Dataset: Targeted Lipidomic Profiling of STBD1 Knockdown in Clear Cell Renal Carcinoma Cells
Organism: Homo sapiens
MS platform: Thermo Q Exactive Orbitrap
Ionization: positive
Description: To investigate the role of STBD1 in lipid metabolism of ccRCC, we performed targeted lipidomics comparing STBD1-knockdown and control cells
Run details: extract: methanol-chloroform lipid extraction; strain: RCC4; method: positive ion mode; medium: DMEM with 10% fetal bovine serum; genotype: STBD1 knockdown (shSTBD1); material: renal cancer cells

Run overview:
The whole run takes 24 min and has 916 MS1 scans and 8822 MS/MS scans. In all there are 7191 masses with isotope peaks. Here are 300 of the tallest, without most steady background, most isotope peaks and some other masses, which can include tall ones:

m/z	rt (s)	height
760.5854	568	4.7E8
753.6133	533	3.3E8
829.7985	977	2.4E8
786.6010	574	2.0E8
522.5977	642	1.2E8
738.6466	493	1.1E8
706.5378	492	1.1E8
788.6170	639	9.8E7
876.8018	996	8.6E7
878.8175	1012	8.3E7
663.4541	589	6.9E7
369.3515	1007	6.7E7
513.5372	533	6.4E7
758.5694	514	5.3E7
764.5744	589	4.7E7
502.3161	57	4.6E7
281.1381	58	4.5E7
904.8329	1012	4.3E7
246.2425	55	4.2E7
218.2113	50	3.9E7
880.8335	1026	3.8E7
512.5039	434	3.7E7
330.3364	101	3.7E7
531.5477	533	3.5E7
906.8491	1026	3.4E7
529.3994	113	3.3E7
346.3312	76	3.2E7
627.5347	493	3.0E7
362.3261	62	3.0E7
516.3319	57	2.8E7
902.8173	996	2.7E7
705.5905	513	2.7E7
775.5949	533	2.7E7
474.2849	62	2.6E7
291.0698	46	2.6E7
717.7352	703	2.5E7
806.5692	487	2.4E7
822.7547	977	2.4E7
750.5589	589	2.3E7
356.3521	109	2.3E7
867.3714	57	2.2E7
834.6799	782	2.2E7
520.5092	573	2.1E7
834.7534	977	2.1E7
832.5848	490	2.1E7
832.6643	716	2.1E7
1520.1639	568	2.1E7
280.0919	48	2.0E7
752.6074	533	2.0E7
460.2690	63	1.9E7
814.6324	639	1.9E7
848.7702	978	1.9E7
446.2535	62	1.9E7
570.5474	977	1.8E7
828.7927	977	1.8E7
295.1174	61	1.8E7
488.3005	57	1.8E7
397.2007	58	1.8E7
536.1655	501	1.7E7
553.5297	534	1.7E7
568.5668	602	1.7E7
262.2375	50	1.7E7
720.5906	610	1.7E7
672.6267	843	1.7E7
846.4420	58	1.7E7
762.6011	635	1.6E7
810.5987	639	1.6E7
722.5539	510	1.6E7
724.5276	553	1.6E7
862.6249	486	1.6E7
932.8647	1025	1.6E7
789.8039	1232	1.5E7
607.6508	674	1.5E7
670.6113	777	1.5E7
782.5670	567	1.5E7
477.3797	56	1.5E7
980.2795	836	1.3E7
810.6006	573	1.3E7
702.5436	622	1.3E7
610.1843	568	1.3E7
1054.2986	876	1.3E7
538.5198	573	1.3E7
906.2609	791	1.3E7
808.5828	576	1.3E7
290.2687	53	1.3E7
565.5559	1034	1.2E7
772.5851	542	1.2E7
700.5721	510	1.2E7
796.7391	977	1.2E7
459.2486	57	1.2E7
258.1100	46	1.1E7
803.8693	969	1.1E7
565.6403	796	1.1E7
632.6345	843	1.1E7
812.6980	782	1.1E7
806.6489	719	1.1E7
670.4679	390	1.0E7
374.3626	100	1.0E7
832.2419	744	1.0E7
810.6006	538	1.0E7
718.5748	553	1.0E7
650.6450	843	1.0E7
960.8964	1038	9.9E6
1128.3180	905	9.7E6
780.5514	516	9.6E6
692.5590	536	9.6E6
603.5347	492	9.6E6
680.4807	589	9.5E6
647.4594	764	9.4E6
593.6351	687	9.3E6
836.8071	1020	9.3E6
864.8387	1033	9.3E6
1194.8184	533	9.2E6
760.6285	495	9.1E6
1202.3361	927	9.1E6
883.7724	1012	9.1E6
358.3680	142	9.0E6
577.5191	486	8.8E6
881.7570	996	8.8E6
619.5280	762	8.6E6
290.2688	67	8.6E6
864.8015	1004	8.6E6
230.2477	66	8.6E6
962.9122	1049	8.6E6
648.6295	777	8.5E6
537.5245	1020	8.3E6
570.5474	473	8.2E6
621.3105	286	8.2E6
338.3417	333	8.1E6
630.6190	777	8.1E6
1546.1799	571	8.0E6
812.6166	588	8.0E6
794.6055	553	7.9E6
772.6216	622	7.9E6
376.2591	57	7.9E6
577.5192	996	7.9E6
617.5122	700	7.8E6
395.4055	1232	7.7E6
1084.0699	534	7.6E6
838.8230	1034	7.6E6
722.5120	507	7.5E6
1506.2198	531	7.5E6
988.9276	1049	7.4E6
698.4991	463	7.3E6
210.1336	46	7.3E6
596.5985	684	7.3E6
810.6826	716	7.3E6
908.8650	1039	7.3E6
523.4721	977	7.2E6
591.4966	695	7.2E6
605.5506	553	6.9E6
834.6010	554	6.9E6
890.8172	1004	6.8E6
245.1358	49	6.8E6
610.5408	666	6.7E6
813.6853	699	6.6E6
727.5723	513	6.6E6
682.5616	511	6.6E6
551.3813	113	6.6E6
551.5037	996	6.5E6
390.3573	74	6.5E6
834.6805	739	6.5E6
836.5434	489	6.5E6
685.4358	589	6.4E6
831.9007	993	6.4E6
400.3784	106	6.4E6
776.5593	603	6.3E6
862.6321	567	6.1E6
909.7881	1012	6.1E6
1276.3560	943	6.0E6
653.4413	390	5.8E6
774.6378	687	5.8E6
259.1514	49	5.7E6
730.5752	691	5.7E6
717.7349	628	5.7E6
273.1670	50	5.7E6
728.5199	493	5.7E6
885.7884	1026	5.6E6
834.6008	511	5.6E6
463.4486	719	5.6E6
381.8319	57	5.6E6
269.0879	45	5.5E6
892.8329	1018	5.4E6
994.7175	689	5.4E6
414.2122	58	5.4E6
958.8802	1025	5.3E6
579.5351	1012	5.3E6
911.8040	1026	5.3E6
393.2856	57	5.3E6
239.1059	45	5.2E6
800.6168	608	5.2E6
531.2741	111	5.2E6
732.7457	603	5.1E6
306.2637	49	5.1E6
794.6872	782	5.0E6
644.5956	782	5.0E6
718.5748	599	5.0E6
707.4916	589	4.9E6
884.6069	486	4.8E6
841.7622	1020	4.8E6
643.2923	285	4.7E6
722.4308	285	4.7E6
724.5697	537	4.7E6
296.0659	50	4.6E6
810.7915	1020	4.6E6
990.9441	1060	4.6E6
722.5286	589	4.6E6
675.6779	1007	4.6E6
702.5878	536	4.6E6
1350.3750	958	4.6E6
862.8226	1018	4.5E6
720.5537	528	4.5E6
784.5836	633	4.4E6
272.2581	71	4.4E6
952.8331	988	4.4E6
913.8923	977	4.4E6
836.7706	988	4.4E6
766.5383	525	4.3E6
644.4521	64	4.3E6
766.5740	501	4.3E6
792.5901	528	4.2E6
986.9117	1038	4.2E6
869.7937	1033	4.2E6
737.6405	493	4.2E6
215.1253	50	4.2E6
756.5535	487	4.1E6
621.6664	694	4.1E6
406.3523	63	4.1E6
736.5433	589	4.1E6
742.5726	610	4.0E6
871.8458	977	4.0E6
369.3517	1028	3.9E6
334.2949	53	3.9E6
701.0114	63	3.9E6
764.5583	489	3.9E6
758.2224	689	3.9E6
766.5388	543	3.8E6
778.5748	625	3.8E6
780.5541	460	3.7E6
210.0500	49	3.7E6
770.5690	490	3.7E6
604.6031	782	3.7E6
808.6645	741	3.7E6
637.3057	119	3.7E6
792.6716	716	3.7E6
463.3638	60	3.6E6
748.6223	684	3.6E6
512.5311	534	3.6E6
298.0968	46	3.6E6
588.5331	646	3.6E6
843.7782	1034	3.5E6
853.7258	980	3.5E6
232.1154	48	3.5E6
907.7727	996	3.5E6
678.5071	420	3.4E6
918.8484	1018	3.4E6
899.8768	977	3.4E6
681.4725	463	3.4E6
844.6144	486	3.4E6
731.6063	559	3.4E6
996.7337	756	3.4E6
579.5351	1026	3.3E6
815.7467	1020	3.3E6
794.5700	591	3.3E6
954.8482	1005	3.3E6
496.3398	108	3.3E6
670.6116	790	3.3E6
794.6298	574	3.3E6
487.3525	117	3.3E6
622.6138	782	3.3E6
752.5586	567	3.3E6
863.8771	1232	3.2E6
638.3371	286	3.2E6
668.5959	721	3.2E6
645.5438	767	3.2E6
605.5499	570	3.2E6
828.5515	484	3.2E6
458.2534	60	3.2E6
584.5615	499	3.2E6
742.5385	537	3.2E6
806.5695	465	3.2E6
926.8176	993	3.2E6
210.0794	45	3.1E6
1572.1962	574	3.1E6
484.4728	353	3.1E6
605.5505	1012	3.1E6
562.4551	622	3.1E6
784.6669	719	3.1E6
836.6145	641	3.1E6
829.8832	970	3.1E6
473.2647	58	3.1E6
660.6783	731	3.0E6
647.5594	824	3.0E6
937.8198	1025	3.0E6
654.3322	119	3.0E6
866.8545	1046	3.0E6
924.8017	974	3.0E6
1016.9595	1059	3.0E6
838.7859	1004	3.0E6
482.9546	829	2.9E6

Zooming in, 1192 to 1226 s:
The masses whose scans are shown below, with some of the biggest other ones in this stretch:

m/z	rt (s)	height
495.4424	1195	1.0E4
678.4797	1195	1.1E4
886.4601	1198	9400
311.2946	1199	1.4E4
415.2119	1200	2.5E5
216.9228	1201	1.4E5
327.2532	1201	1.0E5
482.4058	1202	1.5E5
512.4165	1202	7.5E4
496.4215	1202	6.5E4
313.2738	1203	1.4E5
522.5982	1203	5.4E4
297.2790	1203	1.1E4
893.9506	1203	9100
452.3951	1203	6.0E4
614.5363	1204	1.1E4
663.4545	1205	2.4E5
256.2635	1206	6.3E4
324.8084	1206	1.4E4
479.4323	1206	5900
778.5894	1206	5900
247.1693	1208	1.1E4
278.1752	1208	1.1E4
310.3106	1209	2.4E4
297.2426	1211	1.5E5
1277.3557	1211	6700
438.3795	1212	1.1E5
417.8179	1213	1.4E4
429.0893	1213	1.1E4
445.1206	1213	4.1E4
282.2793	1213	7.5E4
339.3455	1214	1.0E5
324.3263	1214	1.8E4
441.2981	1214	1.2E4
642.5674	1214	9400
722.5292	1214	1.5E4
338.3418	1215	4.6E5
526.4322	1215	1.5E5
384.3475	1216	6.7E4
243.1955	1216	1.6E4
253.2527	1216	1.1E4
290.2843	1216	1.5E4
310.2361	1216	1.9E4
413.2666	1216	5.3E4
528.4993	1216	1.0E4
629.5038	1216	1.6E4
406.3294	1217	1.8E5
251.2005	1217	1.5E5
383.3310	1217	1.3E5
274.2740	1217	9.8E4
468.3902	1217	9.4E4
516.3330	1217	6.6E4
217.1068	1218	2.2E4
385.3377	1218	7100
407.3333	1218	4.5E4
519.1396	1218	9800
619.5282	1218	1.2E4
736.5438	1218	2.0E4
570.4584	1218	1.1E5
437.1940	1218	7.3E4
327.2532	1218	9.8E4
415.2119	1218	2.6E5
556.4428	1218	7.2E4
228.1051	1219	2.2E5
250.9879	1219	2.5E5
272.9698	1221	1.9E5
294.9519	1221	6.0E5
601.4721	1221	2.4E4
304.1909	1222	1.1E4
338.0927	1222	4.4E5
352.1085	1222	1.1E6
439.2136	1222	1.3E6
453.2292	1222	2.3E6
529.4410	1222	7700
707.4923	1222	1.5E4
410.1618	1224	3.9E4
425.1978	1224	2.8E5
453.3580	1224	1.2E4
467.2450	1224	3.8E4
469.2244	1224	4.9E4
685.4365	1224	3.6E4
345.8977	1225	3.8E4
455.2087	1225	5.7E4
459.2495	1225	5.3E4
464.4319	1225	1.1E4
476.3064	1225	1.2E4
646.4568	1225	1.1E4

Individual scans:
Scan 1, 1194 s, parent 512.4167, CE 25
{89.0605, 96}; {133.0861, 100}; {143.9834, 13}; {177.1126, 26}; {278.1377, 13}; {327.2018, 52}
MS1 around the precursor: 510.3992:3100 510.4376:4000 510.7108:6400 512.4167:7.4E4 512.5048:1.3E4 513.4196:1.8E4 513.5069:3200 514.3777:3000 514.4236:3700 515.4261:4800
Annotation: C26H58NO8+; most likely C26H54O8 as [M+NH4]+. No structure assigned. (p = 0.96).
Fragment ions: 89.0605: C4H9O2+; 133.0861: C6H13O3+; 177.1126: C8H17O4+; 327.2018: C14H31O8+ (loss of C12H27N)

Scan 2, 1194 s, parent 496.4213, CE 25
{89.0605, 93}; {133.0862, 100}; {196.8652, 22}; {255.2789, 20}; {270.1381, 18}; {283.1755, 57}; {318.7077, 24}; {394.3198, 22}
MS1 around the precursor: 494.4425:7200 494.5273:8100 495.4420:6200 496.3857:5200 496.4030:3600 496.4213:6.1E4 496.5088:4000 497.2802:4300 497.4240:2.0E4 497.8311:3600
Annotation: Ion formula C26H58NO7+; adduct and structure open. (p = 0.92).
Fragment ions: 283.1755: C12H27O7+; 394.3198: C20H44NO6+ (loss of C6H14O)

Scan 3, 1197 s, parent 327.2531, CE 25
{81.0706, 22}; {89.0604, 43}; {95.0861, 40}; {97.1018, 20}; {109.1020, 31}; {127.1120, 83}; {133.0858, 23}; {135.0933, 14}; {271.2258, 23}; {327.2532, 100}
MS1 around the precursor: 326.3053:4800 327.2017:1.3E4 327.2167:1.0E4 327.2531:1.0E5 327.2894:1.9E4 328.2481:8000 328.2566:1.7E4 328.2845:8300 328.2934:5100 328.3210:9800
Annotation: Ion formula C19H35O4+; adduct and structure open. (p = 1.00).
Fragment ions: 81.0706: C6H9+; 95.0861: C7H11+; 97.1018: C7H13+; 109.1020: C8H13+; 127.1120: C8H15O+; 327.2532: C19H35O4+ precursor

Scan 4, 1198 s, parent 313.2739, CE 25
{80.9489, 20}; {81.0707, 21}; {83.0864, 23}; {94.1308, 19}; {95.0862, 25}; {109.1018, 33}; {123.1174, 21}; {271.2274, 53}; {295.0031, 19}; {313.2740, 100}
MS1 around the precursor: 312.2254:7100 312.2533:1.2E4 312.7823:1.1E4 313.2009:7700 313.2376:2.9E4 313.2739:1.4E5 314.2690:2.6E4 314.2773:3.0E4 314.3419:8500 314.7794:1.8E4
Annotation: Ion formula C19H37O3+; adduct and structure open. (p = 0.99).
Fragment ions: 81.0707: C6H9+; 83.0864: C6H11+; 95.0862: C7H11+; 109.1018: C8H13+; 123.1174: C9H15+ (loss of C10H22O3); 271.2274: C16H31O3+ (loss of C3H6); 313.2740: C19H37O3+ precursor

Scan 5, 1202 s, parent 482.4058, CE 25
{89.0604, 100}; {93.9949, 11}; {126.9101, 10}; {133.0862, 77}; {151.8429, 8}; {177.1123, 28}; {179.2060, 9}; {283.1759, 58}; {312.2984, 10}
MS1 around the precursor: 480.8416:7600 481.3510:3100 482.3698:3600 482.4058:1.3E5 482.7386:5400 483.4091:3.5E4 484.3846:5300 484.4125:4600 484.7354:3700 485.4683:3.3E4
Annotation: C25H56NO7+; most likely C25H52O7 as [M+NH4]+. No structure assigned. (p = 0.92).
Ranked candidates for C25H52O7 [M+NH4]+: CCCCCCCCCCCCCOCCOCCOCCOCCOCCOCCO 0.28; CCCCCCCCCCCC(C)OCCOCCOCCOCCOCCOCCO (in silico) 0.06; other 0.66
Fragment ions: 283.1759: C12H27O7+ (loss of C13H29N)

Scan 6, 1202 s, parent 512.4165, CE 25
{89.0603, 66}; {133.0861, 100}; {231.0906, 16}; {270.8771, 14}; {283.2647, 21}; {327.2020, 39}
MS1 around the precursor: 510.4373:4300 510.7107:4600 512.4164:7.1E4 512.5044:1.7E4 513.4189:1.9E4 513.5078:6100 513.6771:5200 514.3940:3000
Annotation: C26H58NO8+; most likely C26H54O8 as [M+NH4]+. No structure assigned. (p = 0.93). Likely class: Organooxygen compounds.
Fragment ions: 89.0603: C4H9O2+; 133.0861: C6H13O3+; 327.2020: C14H31O8+ (loss of C12H27N)

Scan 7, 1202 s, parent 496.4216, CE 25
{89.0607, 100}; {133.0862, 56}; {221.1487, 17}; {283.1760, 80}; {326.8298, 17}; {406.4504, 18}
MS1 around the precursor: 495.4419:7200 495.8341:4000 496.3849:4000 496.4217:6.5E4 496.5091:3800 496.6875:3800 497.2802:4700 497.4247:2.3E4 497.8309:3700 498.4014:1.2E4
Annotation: C26H58NO7+; most likely C26H54O7 as [M+NH4]+. No structure assigned. (p = 0.89).
Fragment ions: 283.1760: C12H27O7+

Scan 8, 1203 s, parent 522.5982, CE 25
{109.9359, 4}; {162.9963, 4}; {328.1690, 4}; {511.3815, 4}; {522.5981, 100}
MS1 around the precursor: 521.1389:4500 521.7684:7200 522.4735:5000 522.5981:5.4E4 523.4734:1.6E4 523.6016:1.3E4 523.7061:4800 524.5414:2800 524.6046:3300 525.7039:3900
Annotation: Tentative composition C36H76N+.

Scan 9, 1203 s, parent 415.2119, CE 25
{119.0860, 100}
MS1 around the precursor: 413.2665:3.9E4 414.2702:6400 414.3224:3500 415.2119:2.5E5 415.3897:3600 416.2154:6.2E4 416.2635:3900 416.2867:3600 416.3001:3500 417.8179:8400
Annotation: Ion formula C24H31O6+; adduct and structure open. (p = 0.91).
Ranked candidates for C24H30O6 [M+H]+: Dimethyldibenzylidene sorbitol, Cc1ccc(C2OC3COC(c4ccc(C)c(C)c4)OC3C(C(O)CO)O2)cc1C 0.28; CCc1ccc(C2OC3COC(c4ccc(CC)cc4)OC3C(C(O)CO)O2)cc1 0.08; other 0.64
Fragment ions: 119.0860: C9H11+

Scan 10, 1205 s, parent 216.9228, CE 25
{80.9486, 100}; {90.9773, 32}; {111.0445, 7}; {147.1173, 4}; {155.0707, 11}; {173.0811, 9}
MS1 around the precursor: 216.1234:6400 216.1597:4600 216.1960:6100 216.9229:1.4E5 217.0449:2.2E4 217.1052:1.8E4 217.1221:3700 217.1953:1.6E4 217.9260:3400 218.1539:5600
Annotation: Reads as salt cluster ion (C2H2O4ClNa4+). (p = 0.97)

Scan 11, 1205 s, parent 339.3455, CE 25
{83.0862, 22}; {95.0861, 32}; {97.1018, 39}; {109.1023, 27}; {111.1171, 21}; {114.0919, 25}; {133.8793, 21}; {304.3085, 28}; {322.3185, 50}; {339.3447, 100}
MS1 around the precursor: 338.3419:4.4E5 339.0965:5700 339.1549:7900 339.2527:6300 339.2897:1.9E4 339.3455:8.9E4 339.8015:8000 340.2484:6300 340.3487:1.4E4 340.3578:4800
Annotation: Ion formula C22H44NO+; adduct and structure open. What was isolated is the M+1 isotope of that ion. (p = 0.98)

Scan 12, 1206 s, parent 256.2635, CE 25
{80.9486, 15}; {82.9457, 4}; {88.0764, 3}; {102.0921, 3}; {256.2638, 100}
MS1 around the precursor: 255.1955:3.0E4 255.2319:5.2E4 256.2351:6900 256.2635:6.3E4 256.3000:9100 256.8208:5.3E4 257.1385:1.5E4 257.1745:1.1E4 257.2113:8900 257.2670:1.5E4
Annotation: Ion formula C16H34NO+; adduct and structure open. A better scan would help confirm this.

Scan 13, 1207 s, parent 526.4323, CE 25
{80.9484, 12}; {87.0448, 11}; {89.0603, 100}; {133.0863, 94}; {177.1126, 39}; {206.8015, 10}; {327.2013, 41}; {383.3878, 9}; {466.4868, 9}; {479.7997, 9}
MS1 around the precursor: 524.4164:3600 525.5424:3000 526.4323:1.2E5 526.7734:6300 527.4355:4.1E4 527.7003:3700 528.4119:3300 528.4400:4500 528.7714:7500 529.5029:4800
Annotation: C27H60NO8+; most likely C27H56O8 as [M+NH4]+. No structure assigned. (p = 0.96).
Ranked candidates for C27H56O8 [M+NH4]+: CCCCCCCCCCCCCOCCOCCOCCOCCOCCOCCOCCO 0.19; CCCCCCCCCCCC(C)OCCOCCOCCOCCOCCOCCOCCO (in silico) 0.10; other 0.71
Fragment ions: 87.0448: C4H7O2+

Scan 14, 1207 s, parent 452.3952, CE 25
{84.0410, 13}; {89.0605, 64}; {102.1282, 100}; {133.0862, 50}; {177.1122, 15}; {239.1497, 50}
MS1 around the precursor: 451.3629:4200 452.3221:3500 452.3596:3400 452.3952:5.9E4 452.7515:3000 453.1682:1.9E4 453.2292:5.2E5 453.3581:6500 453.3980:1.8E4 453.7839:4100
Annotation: Tentative composition C24H54NO6+. (p = 0.85).
Fragment ions: 239.1497: C10H23O6+

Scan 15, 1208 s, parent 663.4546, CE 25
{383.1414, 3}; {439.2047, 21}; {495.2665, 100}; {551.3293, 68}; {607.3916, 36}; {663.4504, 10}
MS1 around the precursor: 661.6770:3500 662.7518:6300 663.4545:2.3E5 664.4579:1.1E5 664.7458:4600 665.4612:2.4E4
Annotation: Neutral formula C42H63O4P ([M+H]+); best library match Tris(2,4-di-tert-butylphenyl)phosphate, SMILES c1cc(OP(=O)(Oc2ccc(C(C)(C)C)cc2C(C)(C)C)Oc2ccc(C(C)(C)C)cc2C(C)(C)C)c(C(C)(C)C)cc1C(C)(C)C.
Fragment ions: 383.1414: C22H24O4P+; 439.2047: C26H32O4P+; 551.3293: C34H48O4P+ (loss of C8H16); 663.4504: C42H64O4P+ precursor

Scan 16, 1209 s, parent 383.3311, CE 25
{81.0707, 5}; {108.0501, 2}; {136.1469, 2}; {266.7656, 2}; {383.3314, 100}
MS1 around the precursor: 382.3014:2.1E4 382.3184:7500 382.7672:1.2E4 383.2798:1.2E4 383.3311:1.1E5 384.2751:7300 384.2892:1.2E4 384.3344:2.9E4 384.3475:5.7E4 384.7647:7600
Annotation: Tentative composition C27H43O+.

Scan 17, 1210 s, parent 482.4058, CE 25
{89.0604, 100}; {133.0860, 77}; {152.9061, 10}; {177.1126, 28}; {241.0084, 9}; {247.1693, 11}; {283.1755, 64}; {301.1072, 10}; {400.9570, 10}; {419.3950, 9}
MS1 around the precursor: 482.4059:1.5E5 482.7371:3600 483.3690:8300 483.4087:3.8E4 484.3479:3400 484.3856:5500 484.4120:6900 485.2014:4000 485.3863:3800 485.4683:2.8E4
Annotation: C25H56NO7+; most likely C25H52O7 as [M+NH4]+. No structure assigned. (p = 0.91).
Ranked candidates for C25H52O7 [M+NH4]+: CCCCCCCCCCCCCOCCOCCOCCOCCOCCOCCO 0.28; CCCCCCCCCCCC(C)OCCOCCOCCOCCOCCOCCO (in silico) 0.06; other 0.66

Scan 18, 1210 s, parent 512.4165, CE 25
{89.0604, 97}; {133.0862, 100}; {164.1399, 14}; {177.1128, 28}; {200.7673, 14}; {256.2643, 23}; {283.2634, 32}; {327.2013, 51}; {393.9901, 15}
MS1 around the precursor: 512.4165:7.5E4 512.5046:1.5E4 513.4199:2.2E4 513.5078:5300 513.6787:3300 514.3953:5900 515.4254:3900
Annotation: Ion formula C26H58NO8+; adduct and structure open. (p = 0.99).
Fragment ions: 89.0604: C4H9O2+; 133.0862: C6H13O3+; 177.1128: C8H17O4+; 256.2643: C16H34NO+

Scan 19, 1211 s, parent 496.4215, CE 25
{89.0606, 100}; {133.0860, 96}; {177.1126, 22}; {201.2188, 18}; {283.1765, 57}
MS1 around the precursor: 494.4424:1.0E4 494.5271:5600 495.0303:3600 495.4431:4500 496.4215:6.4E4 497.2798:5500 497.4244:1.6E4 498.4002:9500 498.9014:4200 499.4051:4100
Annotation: C26H58NO7+; most likely C26H54O7 as [M+NH4]+. No structure assigned. (p = 0.91).
Fragment ions: 283.1765: C12H27O7+

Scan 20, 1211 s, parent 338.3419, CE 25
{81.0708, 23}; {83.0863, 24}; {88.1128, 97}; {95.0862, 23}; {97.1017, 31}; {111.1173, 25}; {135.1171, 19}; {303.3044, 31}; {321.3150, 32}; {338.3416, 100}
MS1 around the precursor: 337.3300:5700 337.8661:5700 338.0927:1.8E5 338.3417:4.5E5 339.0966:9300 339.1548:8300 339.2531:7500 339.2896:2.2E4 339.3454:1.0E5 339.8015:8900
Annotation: C22H44NO+; most likely C22H43NO as [M+H]+. No structure assigned. (p = 0.94). Likely class: Fatty Acyls.
Fragment ions: 81.0708: C6H9+; 83.0863: C6H11+; 88.1128: C5H14N+; 95.0862: C7H11+; 97.1017: C7H13+; 111.1173: C8H15+; 135.1171: C10H15+; 338.3416: C22H44NO+ precursor

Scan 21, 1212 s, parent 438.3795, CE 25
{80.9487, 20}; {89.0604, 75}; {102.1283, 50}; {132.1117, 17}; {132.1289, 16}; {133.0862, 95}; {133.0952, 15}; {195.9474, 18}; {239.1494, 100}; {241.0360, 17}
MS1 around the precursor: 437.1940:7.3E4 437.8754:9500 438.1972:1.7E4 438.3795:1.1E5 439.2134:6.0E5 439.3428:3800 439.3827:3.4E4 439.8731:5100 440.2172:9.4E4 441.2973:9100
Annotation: Tentative composition C23H52NO6+. (p = 0.86).
Fragment ions: 239.1494: C10H23O6+ (loss of C13H29N)

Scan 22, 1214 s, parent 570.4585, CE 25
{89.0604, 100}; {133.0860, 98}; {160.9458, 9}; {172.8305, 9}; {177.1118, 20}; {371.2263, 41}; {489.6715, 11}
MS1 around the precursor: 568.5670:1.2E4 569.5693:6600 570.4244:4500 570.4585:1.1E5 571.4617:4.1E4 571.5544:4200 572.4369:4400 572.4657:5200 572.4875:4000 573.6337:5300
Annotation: Tentative composition C29H64NO9+. The call may need more than this one scan. (p = 0.71).
Fragment ions: 89.0604: C4H9O2+; 133.0860: C6H13O3+

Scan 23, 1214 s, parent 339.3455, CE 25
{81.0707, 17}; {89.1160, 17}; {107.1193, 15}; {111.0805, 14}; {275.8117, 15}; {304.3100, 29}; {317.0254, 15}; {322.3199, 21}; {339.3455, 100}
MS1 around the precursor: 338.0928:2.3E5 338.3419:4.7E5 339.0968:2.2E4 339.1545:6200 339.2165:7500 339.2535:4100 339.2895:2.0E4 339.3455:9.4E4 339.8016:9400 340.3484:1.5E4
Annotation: Ion formula C22H44NO+; adduct and structure open. What was isolated is the M+1 isotope of that ion.

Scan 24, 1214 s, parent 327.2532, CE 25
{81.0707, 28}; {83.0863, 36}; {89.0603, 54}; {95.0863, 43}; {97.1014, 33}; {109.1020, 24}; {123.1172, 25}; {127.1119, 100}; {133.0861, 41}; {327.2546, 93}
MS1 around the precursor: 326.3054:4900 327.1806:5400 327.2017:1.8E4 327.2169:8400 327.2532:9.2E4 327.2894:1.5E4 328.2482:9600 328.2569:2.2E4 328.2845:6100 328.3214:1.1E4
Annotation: Ion formula C19H35O4+; adduct and structure open. (p = 1.00).
Fragment ions: 81.0707: C6H9+; 83.0863: C6H11+; 95.0863: C7H11+; 97.1014: C7H13+; 109.1020: C8H13+; 123.1172: C9H15+; 127.1119: C8H15O+; 327.2546: C19H35O4+ precursor

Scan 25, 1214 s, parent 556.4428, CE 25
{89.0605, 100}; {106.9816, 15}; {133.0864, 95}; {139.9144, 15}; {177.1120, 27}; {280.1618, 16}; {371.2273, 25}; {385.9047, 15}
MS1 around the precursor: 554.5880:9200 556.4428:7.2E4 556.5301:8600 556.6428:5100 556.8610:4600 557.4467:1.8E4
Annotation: [M+NH4]+ of C28H58O9; a weak lead is Octaethylene glycol monododecyl ether, CCCCCCCCCCCCOCCOCCOCCOCCOCCOCCOCCOCCO or something close to it. A better scan would help confirm this. (p = 0.66).
Fragment ions: 89.0605: C4H9O2+; 133.0864: C6H13O3+

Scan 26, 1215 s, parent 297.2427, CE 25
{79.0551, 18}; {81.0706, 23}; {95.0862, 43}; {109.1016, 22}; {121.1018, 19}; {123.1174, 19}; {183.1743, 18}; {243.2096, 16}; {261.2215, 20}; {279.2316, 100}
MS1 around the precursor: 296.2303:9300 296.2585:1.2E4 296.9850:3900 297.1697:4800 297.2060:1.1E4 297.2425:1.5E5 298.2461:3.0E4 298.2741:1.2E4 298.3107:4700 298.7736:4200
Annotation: Ion formula C18H33O3+; adduct and structure open. (p = 1.00).
Fragment ions: 79.0551: C6H7+; 81.0706: C6H9+; 95.0862: C7H11+; 109.1016: C8H13+ (loss of C10H20O3); 121.1018: C9H13+ (loss of C9H20O3); 123.1174: C9H15+ (loss of C9H18O3); 183.1743: C12H23O+ (loss of C6H10O2)

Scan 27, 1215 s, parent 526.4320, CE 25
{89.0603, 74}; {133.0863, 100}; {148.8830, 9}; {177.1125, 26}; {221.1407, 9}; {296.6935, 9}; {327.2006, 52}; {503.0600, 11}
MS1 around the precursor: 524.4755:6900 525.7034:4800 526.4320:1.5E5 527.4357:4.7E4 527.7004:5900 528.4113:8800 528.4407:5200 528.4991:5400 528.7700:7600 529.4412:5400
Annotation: C27H60NO8+; most likely C27H56O8 as [M+NH4]+. No structure assigned. (p = 0.97). Likely class: Organooxygen compounds.
Ranked candidates for C27H56O8 [M+NH4]+: CCCCCCCCCCCCCOCCOCCOCCOCCOCCOCCOCCO 0.19; CCCCCCCCCCCC(C)OCCOCCOCCOCCOCCOCCOCCO (in silico) 0.10; other 0.71

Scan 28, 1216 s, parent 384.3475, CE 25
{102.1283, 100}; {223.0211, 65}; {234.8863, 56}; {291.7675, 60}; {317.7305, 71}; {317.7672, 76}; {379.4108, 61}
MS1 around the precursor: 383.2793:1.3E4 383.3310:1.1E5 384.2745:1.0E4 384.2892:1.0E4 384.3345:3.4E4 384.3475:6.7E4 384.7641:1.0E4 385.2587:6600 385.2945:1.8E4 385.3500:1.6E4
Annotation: Ion formula C23H46NO3+; adduct and structure open. The spectrum may be mixed.

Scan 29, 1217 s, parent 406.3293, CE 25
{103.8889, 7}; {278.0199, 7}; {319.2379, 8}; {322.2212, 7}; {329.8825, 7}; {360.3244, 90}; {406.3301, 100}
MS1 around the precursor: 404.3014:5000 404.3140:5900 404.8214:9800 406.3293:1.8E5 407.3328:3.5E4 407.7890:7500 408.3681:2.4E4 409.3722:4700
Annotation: Tentative composition C23H45NNaO3+. A better scan would help confirm this. (p = 0.90).
Ranked candidates for C23H45NO3 [M+Na]+: Serinolamide A, CCCCCCCCCCCCCC=CCCC(=O)N(C)C(CO)COC 0.12; 11-(dodecanoylamino)undecanoic acid, CCCCCCCCCCCC(=O)NCCCCCCCCCCC(=O)O 0.03; other 0.85
Fragment ions: 360.3244: C22H43NNaO+ (loss of CH2O2); 406.3301: C23H45NNaO3+ precursor

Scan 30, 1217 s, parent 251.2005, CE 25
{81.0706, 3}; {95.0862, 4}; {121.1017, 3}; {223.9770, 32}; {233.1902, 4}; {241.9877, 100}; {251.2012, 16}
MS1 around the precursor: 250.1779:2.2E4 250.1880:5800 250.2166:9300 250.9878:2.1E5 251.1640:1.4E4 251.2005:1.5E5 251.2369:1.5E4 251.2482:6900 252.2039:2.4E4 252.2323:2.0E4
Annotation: Ion formula C16H27O2+; adduct and structure open. Much of the strong signal is not assigned to this ion. The spectrum may be mixed.

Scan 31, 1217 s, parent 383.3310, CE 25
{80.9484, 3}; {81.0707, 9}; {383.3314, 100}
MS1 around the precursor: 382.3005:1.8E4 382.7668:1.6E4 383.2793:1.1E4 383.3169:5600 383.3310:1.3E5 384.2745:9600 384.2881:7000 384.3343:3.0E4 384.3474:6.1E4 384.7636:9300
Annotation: Ion formula C27H43O+; adduct and structure open. A better scan would help confirm this. (p = 0.96).
Ranked candidates: 3,5-cholestadien-7-one, CC(C)CCCC(C)C1CCC2C3C(=O)C=C4C=CCCC4(C)C3CCC12C as [M+H]+ 0.37; CC(C)CCCC(C)C1CCC2C3C(C=O)=C4C=CCCC4(C)C3CCC12C as [M+H]+ 0.12; 7-Oxocholesterol, CC(C)CCCC(C)C1CCC2C3C(=O)C=C4CC(O)CCC4(C)C3CCC12C as [M+H-H2O]+ 0.07; CC(C)CCCC(C)C1CCC2C3=CC=C4CC(=O)CCC4(C)C3CCC21C as [M+H]+ 0.03; other 0.41
Fragment ions: 81.0707: C6H9+; 383.3314: C27H43O+ precursor

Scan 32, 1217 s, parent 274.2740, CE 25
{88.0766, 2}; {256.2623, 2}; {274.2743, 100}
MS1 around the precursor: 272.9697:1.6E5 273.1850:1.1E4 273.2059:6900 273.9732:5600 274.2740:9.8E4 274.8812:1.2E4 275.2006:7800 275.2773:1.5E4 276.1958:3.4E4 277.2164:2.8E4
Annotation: Tentative composition C16H36NO2+. A better scan would help confirm this. (p = 0.83).
Fragment ions: 88.0766: C4H10NO+ (loss of C12H26O); 274.2743: C16H36NO2+ precursor

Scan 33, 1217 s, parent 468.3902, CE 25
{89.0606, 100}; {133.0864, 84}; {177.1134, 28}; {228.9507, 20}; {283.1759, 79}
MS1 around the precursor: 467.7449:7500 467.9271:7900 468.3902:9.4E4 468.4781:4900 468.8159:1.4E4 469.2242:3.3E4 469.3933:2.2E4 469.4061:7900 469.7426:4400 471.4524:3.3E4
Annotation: C24H54NO7+; most likely C24H50O7 as [M+NH4]+. No structure assigned. (p = 0.77).
Ranked candidates for C24H50O7 [M+NH4]+: Hexaethylene glycol monododecyl ether, CCCCCCCCCCCCOCCOCCOCCOCCOCCOCCO 0.14; CCCCCCCCCCC(C)OCCOCCOCCOCCOCCOCCO (in silico) 0.10; CC(C)CC(C)CC(CC(C)C)OCCOCCOCCOCCOCCOCCO 0.05; other 0.71
Fragment ions: 283.1759: C12H27O7+ (loss of C12H27N)

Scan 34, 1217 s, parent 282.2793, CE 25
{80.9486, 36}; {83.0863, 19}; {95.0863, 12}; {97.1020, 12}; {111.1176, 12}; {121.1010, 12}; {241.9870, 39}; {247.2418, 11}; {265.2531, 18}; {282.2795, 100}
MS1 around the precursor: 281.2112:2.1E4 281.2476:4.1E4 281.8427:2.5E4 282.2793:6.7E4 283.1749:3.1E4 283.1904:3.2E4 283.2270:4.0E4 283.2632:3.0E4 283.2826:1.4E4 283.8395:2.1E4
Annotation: Ion formula C18H36NO+; adduct and structure open. (p = 0.99).
Fragment ions: 83.0863: C6H11+ (loss of C12H25NO); 95.0863: C7H11+ (loss of C11H25NO); 97.1020: C7H13+ (loss of C11H23NO); 111.1176: C8H15+ (loss of C10H21NO); 121.1010: C9H13+; 265.2531: C18H33O+ (loss of NH3); 282.2795: C18H36NO+ precursor

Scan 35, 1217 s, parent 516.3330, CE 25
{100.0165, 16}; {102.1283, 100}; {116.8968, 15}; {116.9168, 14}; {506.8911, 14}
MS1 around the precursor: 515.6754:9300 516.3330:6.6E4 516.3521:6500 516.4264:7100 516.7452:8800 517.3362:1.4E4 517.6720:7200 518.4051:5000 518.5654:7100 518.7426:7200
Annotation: Small ions: 102.1283 C6H16N+. Tentative formulas, best first: C30H46NO6+ 0.13.

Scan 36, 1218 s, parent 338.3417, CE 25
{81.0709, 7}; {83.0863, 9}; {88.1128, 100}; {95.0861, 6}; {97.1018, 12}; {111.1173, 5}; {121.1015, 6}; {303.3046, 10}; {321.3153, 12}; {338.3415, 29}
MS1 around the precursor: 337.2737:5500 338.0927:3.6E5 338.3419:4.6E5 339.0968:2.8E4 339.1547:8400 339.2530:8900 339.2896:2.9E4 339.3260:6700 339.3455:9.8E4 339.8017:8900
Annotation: Likely the lipid FA 22:1 amide (C22H43NO, [M+H]+). (p = 0.82).
Fragment ions: 81.0709: C6H9+; 83.0863: C6H11+; 88.1128: C5H14N+; 95.0861: C7H11+; 97.1018: C7H13+; 111.1173: C8H15+; 121.1015: C9H13+; 338.3415: C22H44NO+ precursor

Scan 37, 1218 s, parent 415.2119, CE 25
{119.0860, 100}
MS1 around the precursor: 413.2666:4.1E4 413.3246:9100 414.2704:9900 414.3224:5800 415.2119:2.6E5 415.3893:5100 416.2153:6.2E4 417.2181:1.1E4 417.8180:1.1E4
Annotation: Tentative composition C24H31O6+. (p = 0.62).
Ranked candidates for C24H30O6 [M+H]+: Dimethyldibenzylidene sorbitol, Cc1ccc(C2OC3COC(c4ccc(C)c(C)c4)OC3C(C(O)CO)O2)cc1C 0.12; CCc1ccc(C2OC3COC(c4ccc(CC)cc4)OC3C(C(O)CO)O2)cc1 0.06; other 0.82
Fragment ions: 119.0860: C9H11+

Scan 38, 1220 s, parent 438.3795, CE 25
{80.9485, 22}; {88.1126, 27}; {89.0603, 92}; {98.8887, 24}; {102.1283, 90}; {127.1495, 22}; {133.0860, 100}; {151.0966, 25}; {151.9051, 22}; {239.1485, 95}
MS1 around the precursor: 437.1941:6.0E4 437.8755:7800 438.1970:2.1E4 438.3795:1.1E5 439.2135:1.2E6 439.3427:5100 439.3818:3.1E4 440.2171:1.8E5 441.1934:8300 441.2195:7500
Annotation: Tentative composition C23H52NO6+. (p = 0.86). Likely class: Organooxygen compounds.
Fragment ions: 127.1495: C9H19+; 151.0966: C6H15O4+

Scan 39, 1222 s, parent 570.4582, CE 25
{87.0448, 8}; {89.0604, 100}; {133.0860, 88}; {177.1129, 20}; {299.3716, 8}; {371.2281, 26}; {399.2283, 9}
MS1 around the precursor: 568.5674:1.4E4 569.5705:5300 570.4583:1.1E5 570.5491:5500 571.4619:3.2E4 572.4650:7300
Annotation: C29H64NO9+; most likely C29H60O9 as [M+NH4]+. No structure assigned. (p = 0.95).
Ranked candidates for C29H60O9 [M+NH4]+: CCCCCCCCCCCC(C)OCCOCCOCCOCCOCCOCCOCCOCCO 0.26; CCCCCCCCCCCCCOCCOCCOCCOCCOCCOCCOCCOCCO 0.14; CCCCCCCCCCC(CC)OCCOCCOCCOCCOCCOCCOCCOCCO (in silico) 0.04; CCCCCCC(CCCCCC)OCCOCCOCCOCCOCCOCCOCCOCCO (in silico) 0.03; other 0.53
Fragment ions: 87.0448: C4H7O2+; 89.0604: C4H9O2+; 133.0860: C6H13O3+; 177.1129: C8H17O4+; 371.2281: C16H35O9+ (loss of C13H29N)

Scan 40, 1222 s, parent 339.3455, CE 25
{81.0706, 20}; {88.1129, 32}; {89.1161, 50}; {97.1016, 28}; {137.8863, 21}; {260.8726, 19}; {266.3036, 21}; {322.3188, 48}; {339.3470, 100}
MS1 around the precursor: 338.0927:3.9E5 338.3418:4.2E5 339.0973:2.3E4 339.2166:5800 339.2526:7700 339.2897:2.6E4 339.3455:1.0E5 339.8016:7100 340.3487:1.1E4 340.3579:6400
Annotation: Ion formula C22H44NO+; adduct and structure open. What was isolated is the M+1 isotope of that ion.

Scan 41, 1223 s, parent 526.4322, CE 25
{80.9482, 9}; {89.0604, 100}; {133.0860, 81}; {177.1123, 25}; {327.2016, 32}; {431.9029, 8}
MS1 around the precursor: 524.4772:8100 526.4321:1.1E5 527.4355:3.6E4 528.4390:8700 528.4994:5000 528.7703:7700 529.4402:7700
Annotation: C27H60NO8+; most likely C27H56O8 as [M+NH4]+. No structure assigned. (p = 0.98).
Ranked candidates for C27H56O8 [M+NH4]+: CCCCCCCCCCCCCOCCOCCOCCOCCOCCOCCOCCO 0.19; CCCCCCCCCCCC(C)OCCOCCOCCOCCOCCOCCOCCO (in silico) 0.10; other 0.71

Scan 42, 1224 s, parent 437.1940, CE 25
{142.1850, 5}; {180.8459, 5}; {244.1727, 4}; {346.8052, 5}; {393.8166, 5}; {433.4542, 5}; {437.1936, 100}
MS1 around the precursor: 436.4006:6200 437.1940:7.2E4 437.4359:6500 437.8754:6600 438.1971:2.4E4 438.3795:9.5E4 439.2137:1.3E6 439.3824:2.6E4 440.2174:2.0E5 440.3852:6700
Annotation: Tentative composition C24H30NaO6+. This ion alone may not settle the call.

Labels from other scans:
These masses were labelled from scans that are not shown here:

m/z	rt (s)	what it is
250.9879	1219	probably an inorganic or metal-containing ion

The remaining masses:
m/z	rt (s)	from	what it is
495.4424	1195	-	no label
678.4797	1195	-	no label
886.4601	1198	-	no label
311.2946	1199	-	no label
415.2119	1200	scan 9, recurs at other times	C24H31O6+ (perhaps background, or a peak's tail)
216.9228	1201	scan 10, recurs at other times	probably a salt cluster ion (perhaps background, or a peak's tail)
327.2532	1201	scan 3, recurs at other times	C19H35O4+ (perhaps background, or a peak's tail)
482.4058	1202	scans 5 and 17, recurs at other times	probably C25H52O7 [M+NH4]+ (perhaps background, or a peak's tail)
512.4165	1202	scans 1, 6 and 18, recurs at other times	probably C26H54O8 [M+NH4]+ (perhaps background, or a peak's tail)
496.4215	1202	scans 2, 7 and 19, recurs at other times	probably C26H54O7 [M+NH4]+ (perhaps background, or a peak's tail)
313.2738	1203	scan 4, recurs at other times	C19H37O3+ (perhaps background, or a peak's tail)
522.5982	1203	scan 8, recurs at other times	tentatively C36H76N+ (perhaps background, or a peak's tail)
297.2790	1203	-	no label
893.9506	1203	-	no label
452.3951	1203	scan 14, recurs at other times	tentatively C24H54NO6+ (perhaps background, or a peak's tail)
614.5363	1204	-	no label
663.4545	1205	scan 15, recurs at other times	putatively Tris(2,4-di-tert-butylphenyl)phosphate, C42H63O4P [M+H]+, usually a lab contaminant (perhaps background, or a peak's tail)
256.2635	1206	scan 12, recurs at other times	probably C16H34NO+ (perhaps background, or a peak's tail)
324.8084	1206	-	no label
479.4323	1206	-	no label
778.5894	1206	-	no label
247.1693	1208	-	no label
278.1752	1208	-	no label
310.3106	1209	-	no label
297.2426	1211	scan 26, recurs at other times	C18H33O3+ (perhaps background, or a peak's tail)
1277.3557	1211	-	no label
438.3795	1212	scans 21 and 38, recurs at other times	tentatively C23H52NO6+ (perhaps background, or a peak's tail)
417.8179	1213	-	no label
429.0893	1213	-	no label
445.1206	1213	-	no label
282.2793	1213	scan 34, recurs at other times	C18H36NO+ (perhaps background, or a peak's tail)
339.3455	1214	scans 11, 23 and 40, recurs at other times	perhaps an isotope peak of C22H44NO+ (perhaps background, or a peak's tail)
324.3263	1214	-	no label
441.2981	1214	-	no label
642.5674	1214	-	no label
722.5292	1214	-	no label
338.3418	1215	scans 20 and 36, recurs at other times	likely FA 22:1 amide, C22H43NO [M+H]+, usually a lab contaminant (perhaps background, or a peak's tail)
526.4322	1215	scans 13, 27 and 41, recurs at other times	probably C27H56O8 [M+NH4]+ (perhaps background, or a peak's tail)
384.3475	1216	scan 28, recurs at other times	probably C23H46NO3+ (the spectrum may be mixed) (perhaps background, or a peak's tail)
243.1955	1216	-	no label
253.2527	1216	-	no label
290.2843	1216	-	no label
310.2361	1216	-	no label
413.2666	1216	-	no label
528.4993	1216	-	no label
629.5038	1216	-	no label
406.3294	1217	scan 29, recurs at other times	tentatively C23H45NNaO3+ (perhaps background, or a peak's tail)
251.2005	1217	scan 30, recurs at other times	probably C16H27O2+ (the spectrum may be mixed) (perhaps background, or a peak's tail)
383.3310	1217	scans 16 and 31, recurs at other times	tentatively C27H43O+ (perhaps background, or a peak's tail)
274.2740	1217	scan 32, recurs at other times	tentatively C16H36NO2+ (perhaps background, or a peak's tail)
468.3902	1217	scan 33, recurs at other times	probably C24H50O7 [M+NH4]+ (perhaps background, or a peak's tail)
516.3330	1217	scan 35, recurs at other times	no label (perhaps background, or a peak's tail)
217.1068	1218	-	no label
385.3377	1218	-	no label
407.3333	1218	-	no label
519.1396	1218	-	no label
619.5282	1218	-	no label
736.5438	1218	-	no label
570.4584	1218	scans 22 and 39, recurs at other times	probably C29H60O9 [M+NH4]+ (perhaps background, or a peak's tail)
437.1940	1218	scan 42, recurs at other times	tentatively C24H30NaO6+ (perhaps background, or a peak's tail)
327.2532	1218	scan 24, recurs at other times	C19H35O4+ (perhaps background, or a peak's tail)
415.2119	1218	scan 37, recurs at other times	tentatively C24H31O6+ (perhaps background, or a peak's tail)
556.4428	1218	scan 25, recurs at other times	tentatively Octaethylene glycol monododecyl ether or an isomer, C28H58O9 [M+NH4]+, usually a lab contaminant (perhaps background, or a peak's tail)
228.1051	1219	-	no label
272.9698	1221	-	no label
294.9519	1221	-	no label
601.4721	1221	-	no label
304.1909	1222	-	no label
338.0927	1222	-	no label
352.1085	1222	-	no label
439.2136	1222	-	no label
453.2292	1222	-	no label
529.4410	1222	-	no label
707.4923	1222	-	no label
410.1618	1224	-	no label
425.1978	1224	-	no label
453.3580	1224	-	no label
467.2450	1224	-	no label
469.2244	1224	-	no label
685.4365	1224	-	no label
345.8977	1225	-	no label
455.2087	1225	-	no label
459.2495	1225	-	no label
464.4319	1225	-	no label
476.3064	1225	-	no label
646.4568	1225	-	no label